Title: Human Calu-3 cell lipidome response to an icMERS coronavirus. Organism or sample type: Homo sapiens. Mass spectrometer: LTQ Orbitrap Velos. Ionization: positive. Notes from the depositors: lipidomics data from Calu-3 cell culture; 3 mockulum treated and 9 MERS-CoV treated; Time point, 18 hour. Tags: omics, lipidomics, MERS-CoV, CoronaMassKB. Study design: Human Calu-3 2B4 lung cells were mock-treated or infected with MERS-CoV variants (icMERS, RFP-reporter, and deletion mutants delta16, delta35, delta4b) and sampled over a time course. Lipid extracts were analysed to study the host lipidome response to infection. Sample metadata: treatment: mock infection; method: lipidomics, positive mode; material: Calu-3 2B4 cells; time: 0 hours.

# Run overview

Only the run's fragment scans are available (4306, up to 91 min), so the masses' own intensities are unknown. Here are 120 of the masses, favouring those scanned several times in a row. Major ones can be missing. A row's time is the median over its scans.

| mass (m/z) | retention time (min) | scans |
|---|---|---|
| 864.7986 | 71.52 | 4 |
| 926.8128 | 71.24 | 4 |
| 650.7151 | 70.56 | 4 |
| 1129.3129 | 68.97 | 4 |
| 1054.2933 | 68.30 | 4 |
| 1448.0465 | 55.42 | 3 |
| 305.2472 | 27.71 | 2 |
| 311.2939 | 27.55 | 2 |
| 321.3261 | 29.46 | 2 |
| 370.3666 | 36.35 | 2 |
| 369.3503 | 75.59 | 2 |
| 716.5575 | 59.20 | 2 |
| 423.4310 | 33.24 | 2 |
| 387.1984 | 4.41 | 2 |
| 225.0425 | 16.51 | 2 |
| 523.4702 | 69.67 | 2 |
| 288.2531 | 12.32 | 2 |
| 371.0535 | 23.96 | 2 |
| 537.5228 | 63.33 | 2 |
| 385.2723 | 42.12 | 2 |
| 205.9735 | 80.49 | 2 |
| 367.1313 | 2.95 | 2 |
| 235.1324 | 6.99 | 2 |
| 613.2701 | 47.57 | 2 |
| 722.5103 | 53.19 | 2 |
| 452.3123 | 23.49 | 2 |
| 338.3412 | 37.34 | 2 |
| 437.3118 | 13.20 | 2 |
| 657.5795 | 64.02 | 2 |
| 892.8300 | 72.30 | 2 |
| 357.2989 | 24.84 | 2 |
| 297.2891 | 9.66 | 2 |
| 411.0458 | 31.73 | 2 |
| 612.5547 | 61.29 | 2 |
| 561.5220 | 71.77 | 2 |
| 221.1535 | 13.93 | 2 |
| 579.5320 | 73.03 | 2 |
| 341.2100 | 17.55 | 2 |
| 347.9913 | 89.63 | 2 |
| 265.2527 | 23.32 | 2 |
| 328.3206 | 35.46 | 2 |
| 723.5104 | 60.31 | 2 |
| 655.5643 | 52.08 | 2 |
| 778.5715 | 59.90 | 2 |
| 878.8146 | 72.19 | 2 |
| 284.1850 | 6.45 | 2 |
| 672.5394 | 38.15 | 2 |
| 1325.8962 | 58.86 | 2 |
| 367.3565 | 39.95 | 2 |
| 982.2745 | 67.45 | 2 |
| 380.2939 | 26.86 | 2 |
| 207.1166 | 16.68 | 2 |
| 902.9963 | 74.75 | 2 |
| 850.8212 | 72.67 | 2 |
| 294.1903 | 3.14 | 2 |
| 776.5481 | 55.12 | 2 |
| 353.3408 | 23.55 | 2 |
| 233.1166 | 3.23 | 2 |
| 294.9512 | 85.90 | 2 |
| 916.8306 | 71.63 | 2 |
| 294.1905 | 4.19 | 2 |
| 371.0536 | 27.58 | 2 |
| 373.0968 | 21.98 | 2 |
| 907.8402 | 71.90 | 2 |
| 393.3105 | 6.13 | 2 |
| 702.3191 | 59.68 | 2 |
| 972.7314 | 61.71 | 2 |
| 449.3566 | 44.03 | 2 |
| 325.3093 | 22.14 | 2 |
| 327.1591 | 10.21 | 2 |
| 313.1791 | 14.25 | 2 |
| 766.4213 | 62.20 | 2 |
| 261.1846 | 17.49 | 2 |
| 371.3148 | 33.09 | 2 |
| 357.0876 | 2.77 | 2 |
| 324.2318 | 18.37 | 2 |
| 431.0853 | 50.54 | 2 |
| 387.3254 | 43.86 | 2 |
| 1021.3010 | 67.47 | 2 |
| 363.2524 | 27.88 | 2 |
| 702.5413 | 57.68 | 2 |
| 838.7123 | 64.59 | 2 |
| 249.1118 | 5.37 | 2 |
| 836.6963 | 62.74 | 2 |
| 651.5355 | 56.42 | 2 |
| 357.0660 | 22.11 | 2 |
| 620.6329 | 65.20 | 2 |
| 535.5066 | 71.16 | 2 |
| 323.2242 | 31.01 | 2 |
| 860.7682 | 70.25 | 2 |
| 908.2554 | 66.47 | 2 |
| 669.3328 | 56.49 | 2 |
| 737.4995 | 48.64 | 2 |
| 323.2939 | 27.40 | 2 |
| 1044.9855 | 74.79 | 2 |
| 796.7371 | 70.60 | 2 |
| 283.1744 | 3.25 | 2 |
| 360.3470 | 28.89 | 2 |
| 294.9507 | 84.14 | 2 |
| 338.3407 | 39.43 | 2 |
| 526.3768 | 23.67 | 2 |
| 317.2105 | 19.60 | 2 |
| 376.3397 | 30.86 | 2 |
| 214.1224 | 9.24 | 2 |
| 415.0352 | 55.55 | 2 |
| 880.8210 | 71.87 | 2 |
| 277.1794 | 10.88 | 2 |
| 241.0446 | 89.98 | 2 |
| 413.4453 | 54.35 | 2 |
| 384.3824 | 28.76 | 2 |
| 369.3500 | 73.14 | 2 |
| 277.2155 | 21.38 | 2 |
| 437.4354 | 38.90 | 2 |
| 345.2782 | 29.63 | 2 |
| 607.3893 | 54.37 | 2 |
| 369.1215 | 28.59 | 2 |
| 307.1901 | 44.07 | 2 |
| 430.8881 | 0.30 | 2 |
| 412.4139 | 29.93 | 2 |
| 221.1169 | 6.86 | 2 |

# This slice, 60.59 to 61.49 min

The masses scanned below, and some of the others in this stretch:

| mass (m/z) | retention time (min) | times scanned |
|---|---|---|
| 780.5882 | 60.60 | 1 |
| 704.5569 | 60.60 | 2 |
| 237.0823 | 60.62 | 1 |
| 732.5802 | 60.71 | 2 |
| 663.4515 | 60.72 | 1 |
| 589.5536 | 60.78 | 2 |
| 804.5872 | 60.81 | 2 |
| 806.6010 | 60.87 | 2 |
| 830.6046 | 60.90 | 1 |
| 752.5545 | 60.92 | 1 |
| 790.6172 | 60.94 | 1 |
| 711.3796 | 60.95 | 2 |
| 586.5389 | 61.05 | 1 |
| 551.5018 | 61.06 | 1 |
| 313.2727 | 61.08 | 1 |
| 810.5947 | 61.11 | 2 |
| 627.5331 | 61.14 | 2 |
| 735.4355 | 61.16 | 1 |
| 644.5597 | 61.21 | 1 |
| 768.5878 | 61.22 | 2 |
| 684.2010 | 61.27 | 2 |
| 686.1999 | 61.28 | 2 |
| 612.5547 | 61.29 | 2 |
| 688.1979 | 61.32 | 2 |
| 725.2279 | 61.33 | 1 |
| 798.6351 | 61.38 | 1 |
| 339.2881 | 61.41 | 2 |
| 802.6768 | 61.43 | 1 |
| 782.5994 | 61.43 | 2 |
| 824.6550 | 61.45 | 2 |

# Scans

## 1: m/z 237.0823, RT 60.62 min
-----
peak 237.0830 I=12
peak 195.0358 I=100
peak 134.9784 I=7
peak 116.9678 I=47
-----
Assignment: Reads as inorganic or metal-containing ion. Confidence 0.93.

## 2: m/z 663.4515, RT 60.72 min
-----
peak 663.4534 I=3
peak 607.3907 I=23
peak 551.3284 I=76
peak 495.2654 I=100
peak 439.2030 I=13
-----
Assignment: Likely Tris(2,4-di-tert-butylphenyl)phosphate, CC(C)(C)c1ccc(OP(=O)(Oc2ccc(C(C)(C)C)cc2C(C)(C)C)Oc2ccc(C(C)(C)C)cc2C(C)(C)C)c(C(C)(C)C)c1 or a close isomer (C42H63O4P, [M+H]+). Confidence 0.75. Likely class: Organic phosphoric acids and derivatives.
Chance of each structure for C42H63O4P [M+H]+:
- Tris(2,4-di-tert-butylphenyl)phosphate, CC(C)(C)c1ccc(OP(=O)(Oc2ccc(C(C)(C)C)cc2C(C)(C)C)Oc2ccc(C(C)(C)C)cc2C(C)(C)C)c(C(C)(C)C)c1 (0.40)
- tris(3,5-ditert-butylphenyl) phosphate, CC(C)(C)c1cc(OP(=O)(Oc2cc(C(C)(C)C)cc(C(C)(C)C)c2)Oc2cc(C(C)(C)C)cc(C(C)(C)C)c2)cc(C(C)(C)C)c1 (0.04)
- other (0.56)
Peaks:
- 663.4534 = precursor
- 607.3907 = C38H56O4P+ loss of C4H8
- 551.3284 = C34H48O4P+ loss of C8H16
- 495.2654 = C30H40O4P+ loss of C12H24
- 439.2030 = C26H32O4P+

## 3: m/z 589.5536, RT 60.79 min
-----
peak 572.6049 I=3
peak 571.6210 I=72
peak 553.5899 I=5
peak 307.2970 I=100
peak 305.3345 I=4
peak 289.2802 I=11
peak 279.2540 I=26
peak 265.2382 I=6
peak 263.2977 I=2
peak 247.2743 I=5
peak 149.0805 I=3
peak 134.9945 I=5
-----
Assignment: Composition C39H73O3+; not identified further. A better scan would help confirm this.

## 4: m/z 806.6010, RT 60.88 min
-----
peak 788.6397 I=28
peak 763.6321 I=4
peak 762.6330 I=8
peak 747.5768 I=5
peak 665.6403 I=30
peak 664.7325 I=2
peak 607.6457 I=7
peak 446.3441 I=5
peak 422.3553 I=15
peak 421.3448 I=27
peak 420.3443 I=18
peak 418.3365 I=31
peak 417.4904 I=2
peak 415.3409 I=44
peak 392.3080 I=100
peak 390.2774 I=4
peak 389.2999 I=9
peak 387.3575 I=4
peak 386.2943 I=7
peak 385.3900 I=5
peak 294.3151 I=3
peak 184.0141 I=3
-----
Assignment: Composition C47H85NO7P+; not identified further. Confidence 0.92. Likely class: Glycerophospholipids. A better scan would help confirm this.

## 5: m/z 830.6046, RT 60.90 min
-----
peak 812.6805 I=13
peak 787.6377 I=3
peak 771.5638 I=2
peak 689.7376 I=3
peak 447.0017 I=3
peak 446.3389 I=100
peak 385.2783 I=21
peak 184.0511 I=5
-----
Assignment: Composition C49H85NO7P+; not identified further. Confidence 0.97. Likely class: Glycerophospholipids. A better scan would help confirm this.

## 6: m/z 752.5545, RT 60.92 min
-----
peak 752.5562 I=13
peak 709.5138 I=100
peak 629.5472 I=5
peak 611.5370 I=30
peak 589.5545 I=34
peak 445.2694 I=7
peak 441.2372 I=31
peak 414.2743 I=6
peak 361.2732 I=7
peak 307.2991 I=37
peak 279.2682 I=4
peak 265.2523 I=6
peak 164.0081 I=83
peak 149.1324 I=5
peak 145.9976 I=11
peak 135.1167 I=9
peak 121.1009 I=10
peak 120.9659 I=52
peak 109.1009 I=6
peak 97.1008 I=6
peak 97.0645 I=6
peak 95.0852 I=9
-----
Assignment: Likely the lipid PE O-36:2 (C41H80NO7P, [M+Na]+). This ion alone may not settle the call. Confidence 0.78.
Peaks:
- 752.5562 = precursor
- 709.5138 = C39H75NaO7P+ loss of C2H5N
- 629.5472 = C39H74NaO4+ loss of C2H6NO3P
- 611.5370 = C39H72NaO3+ loss of C2H8NO4P
- 441.2372 = C21H39NaO6P+
- 361.2732 = C23H37O3+
- 307.2991 = C21H39O+
- 279.2682 = C19H35O+
- 265.2523 = C18H33O+
- 164.0081 = C2H8NNaO4P+
- 149.1324 = C11H17+
- 145.9976 = C2H6NNaO3P+
- 135.1167 = C10H15+
- 121.1009 = C9H13+
- 109.1009 = C8H13+
- 97.1008 = C7H13+
- 97.0645 = C6H9O+
- 95.0852 = C7H11+

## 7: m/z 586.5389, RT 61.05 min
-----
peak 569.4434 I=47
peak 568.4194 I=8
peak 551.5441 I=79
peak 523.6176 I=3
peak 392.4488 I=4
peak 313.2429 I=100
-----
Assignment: Ion formula probably C35H72NO5+. A better scan would help confirm this. Much of the strong signal is not assigned to this ion.

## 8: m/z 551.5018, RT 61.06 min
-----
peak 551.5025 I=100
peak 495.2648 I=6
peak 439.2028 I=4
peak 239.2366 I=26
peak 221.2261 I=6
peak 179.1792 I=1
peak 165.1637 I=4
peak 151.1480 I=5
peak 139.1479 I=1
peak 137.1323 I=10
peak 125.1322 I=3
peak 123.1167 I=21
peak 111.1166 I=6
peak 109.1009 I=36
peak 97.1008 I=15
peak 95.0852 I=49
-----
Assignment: Composition C35H67O4+; not identified further. Confidence 1.00. Likely class: Glycerolipids.
Peaks:
- 551.5025 = precursor
- 239.2366 = C16H31O+
- 221.2261 = C16H29+
- 165.1637 = C12H21+
- 151.1480 = C11H19+
- 137.1323 = C10H17+
- 125.1322 = C9H17+
- 123.1167 = C9H15+
- 111.1166 = C8H15+
- 109.1009 = C8H13+
- 97.1008 = C7H13+
- 95.0852 = C7H11+

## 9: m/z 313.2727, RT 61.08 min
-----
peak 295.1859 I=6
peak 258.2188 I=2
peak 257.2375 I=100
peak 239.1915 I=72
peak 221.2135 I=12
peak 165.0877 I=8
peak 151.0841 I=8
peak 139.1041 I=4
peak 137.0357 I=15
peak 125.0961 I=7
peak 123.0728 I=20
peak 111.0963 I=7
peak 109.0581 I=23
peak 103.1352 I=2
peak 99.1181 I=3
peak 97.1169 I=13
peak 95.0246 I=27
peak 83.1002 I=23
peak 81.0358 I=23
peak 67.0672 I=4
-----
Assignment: Ion formula probably C19H37O3+. A better scan would help confirm this.

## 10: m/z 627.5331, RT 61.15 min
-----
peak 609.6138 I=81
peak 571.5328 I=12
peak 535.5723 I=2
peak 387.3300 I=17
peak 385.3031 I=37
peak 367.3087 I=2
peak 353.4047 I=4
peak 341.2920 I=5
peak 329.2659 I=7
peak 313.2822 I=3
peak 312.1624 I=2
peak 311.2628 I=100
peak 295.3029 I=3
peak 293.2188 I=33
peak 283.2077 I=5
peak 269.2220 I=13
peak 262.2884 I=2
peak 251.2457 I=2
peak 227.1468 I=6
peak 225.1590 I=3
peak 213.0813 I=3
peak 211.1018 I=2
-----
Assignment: Ion formula probably C41H71O4+. A better scan would help confirm this. Much of the strong signal is not assigned to this ion.

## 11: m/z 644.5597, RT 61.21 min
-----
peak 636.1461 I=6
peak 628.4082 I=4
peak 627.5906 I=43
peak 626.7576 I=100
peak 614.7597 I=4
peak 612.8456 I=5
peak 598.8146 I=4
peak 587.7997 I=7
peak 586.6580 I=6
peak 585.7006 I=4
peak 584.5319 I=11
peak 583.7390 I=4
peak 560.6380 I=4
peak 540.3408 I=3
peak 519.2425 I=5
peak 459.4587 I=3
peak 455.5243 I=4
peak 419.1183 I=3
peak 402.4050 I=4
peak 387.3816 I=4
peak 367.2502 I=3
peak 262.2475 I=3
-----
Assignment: Ion formula probably C41H74NO4+. This ion alone may not settle the call. Much of the strong signal is not assigned to this ion.

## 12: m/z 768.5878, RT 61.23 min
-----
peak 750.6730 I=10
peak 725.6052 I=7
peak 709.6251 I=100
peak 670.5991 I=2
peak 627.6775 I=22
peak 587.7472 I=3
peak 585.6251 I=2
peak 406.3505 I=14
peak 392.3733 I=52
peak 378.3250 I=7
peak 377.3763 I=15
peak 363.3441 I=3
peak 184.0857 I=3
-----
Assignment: Ion formula probably C44H83NO7P+. A better scan would help confirm this.

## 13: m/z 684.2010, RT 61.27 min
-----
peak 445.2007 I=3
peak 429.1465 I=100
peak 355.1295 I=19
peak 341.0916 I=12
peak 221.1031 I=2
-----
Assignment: Reads as siloxane background ion. A better scan would help confirm this. Confidence 0.93.

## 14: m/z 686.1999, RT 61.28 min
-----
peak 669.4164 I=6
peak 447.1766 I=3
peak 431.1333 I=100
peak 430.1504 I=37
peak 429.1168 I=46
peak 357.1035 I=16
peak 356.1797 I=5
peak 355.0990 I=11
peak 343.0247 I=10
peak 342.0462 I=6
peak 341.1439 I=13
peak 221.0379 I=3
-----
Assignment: Reads as siloxane background ion. A better scan would help confirm this. Confidence 0.93.

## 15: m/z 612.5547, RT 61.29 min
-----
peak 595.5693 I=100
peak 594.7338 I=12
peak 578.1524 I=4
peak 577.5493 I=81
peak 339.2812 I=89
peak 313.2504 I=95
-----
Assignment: Composition C37H74NO5+; not identified further. A better scan would help confirm this. Much of the strong signal is not assigned to this ion.

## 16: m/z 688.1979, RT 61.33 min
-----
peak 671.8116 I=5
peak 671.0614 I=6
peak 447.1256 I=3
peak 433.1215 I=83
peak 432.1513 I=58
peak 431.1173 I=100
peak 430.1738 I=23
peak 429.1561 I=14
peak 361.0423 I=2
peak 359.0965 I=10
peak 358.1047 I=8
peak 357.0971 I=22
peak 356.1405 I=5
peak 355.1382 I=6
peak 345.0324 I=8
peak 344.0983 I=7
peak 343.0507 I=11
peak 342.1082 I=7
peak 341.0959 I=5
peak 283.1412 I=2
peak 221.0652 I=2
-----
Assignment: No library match. Tentative formulas, best first: C29H39NO16P+, score 0.11.

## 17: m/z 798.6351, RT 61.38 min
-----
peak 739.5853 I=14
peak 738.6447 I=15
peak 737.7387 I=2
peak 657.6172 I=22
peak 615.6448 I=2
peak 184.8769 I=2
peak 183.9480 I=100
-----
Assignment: Ion formula probably C46H89NO7P+. Much of the strong signal is not assigned to this ion.

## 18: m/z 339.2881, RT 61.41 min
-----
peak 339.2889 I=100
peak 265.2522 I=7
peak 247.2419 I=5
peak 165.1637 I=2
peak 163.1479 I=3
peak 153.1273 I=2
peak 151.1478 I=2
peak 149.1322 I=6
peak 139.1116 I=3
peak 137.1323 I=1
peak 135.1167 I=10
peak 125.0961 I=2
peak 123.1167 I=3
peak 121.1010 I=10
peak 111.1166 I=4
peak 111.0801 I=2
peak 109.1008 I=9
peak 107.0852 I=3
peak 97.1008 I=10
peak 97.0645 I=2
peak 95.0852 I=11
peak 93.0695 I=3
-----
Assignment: Likely formula C21H40O4 ([M+H-H2O]+, ion C21H39O3+). Confidence 0.84.
Peaks:
- 339.2889 = precursor
- 265.2522 = C18H33O+ loss of C3H6O2
- 247.2419 = C18H31+ loss of C3H8O3
- 165.1637 = C12H21+ loss of C9H18O3
- 163.1479 = C12H19+ loss of C9H20O3
- 153.1273 = C10H17O+ loss of C11H22O2
- 151.1478 = C11H19+ loss of C10H20O3
- 149.1322 = C11H17+ loss of C10H22O3
- 139.1116 = C9H15O+
- 137.1323 = C10H17+
- 135.1167 = C10H15+
- 125.0961 = C8H13O+
- 123.1167 = C9H15+
- 121.1010 = C9H13+
- 111.1166 = C8H15+
- 111.0801 = C7H11O+
- 109.1008 = C8H13+
- 107.0852 = C8H11+
- 97.1008 = C7H13+
- 97.0645 = C6H9O+
- 95.0852 = C7H11+
- 93.0695 = C7H9+

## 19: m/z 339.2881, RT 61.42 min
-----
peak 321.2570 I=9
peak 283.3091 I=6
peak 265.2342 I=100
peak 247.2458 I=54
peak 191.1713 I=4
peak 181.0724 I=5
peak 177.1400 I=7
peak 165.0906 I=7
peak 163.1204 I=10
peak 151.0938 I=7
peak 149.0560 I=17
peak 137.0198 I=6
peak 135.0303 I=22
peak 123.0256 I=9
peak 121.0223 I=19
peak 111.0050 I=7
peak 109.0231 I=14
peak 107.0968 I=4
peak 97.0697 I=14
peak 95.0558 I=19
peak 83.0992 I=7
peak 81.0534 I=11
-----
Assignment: Ion formula probably C21H39O3+. A better scan would help confirm this.

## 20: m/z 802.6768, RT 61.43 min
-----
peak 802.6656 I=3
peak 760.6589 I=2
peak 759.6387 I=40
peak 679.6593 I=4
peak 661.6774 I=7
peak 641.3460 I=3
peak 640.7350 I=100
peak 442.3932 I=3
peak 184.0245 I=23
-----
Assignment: Composition C46H92NO9+; not identified further. A better scan would help confirm this. Much of the strong signal is not assigned to this ion.

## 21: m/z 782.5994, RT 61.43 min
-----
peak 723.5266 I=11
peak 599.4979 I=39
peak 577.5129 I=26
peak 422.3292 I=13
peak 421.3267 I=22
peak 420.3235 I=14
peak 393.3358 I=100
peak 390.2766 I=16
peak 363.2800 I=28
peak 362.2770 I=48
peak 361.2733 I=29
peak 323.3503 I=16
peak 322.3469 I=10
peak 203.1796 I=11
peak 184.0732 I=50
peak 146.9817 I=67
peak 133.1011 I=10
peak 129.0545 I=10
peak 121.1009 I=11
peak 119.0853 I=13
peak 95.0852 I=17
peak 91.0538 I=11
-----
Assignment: Ion formula probably C45H85NO7P+. A better scan would help confirm this. Confidence 0.69.
Peaks:
- 393.3358 = C25H45O3+
- 361.2733 = C23H37O3+
- 322.3469 = C22H44N+
- 203.1796 = C15H23+
- 184.0732 = C5H15NO4P+
- 133.1011 = C10H13+
- 129.0545 = C6H9O3+
- 121.1009 = C9H13+
- 119.0853 = C9H11+
- 95.0852 = C7H11+
- 91.0538 = C7H7+

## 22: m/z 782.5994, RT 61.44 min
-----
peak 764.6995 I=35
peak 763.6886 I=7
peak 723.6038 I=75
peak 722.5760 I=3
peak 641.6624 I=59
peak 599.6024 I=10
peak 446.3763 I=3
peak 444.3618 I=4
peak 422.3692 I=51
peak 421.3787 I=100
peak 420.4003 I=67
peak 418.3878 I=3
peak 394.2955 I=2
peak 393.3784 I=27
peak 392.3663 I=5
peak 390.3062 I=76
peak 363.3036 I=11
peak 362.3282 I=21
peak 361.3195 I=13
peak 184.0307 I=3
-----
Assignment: Ion formula probably C45H85NO7P+. A better scan would help confirm this.

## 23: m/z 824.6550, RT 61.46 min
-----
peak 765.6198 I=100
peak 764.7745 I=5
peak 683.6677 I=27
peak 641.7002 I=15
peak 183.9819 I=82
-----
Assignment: Composition C48H91NO7P+; not identified further. A better scan would help confirm this.

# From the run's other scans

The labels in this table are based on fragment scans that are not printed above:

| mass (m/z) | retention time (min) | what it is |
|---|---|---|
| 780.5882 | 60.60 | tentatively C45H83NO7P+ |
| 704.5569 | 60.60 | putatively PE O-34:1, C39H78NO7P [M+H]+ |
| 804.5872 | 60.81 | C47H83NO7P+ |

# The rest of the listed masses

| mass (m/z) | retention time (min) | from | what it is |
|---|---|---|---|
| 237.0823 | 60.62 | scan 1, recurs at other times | probably an inorganic or metal-containing ion (perhaps background, or a peak's tail) |
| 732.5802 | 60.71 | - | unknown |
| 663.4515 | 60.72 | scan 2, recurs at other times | likely Tris(2,4-di-tert-butylphenyl)phosphate or an isomer, C42H63O4P [M+H]+, usually a lab contaminant (perhaps background, or a peak's tail) |
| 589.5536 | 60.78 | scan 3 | probably C39H73O3+ |
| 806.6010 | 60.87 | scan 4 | probably C47H85NO7P+ |
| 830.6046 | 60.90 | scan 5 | probably C49H85NO7P+ |
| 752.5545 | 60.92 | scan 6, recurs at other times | likely PE O-36:2, C41H80NO7P [M+Na]+ (perhaps background, or a peak's tail) |
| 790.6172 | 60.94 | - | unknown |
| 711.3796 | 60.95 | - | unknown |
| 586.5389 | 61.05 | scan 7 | tentatively C35H72NO5+ (the spectrum may be mixed) |
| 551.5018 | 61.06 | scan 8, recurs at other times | C35H67O4+ (perhaps background, or a peak's tail) |
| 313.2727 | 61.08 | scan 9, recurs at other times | tentatively C19H37O3+ (perhaps background, or a peak's tail) |
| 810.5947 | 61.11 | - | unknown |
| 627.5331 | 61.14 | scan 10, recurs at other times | tentatively C41H71O4+ (the spectrum may be mixed) (perhaps background, or a peak's tail) |
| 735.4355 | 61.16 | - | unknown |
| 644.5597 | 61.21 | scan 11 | tentatively C41H74NO4+ (the spectrum may be mixed) |
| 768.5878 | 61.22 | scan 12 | tentatively C44H83NO7P+ |
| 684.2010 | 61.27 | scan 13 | probably a siloxane background ion |
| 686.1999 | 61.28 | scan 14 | probably a siloxane background ion |
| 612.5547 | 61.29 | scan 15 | probably C37H74NO5+ (the spectrum may be mixed) |
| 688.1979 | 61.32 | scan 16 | unknown |
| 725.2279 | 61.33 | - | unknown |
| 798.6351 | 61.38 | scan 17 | tentatively C46H89NO7P+ (the spectrum may be mixed) |
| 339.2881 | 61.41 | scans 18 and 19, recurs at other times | probably C21H40O4 [M+H-H2O]+ (perhaps background, or a peak's tail) |
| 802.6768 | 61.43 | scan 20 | probably C46H92NO9+ (the spectrum may be mixed) |
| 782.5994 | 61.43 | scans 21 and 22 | tentatively C45H85NO7P+ |
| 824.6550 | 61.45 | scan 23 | probably C48H91NO7P+ |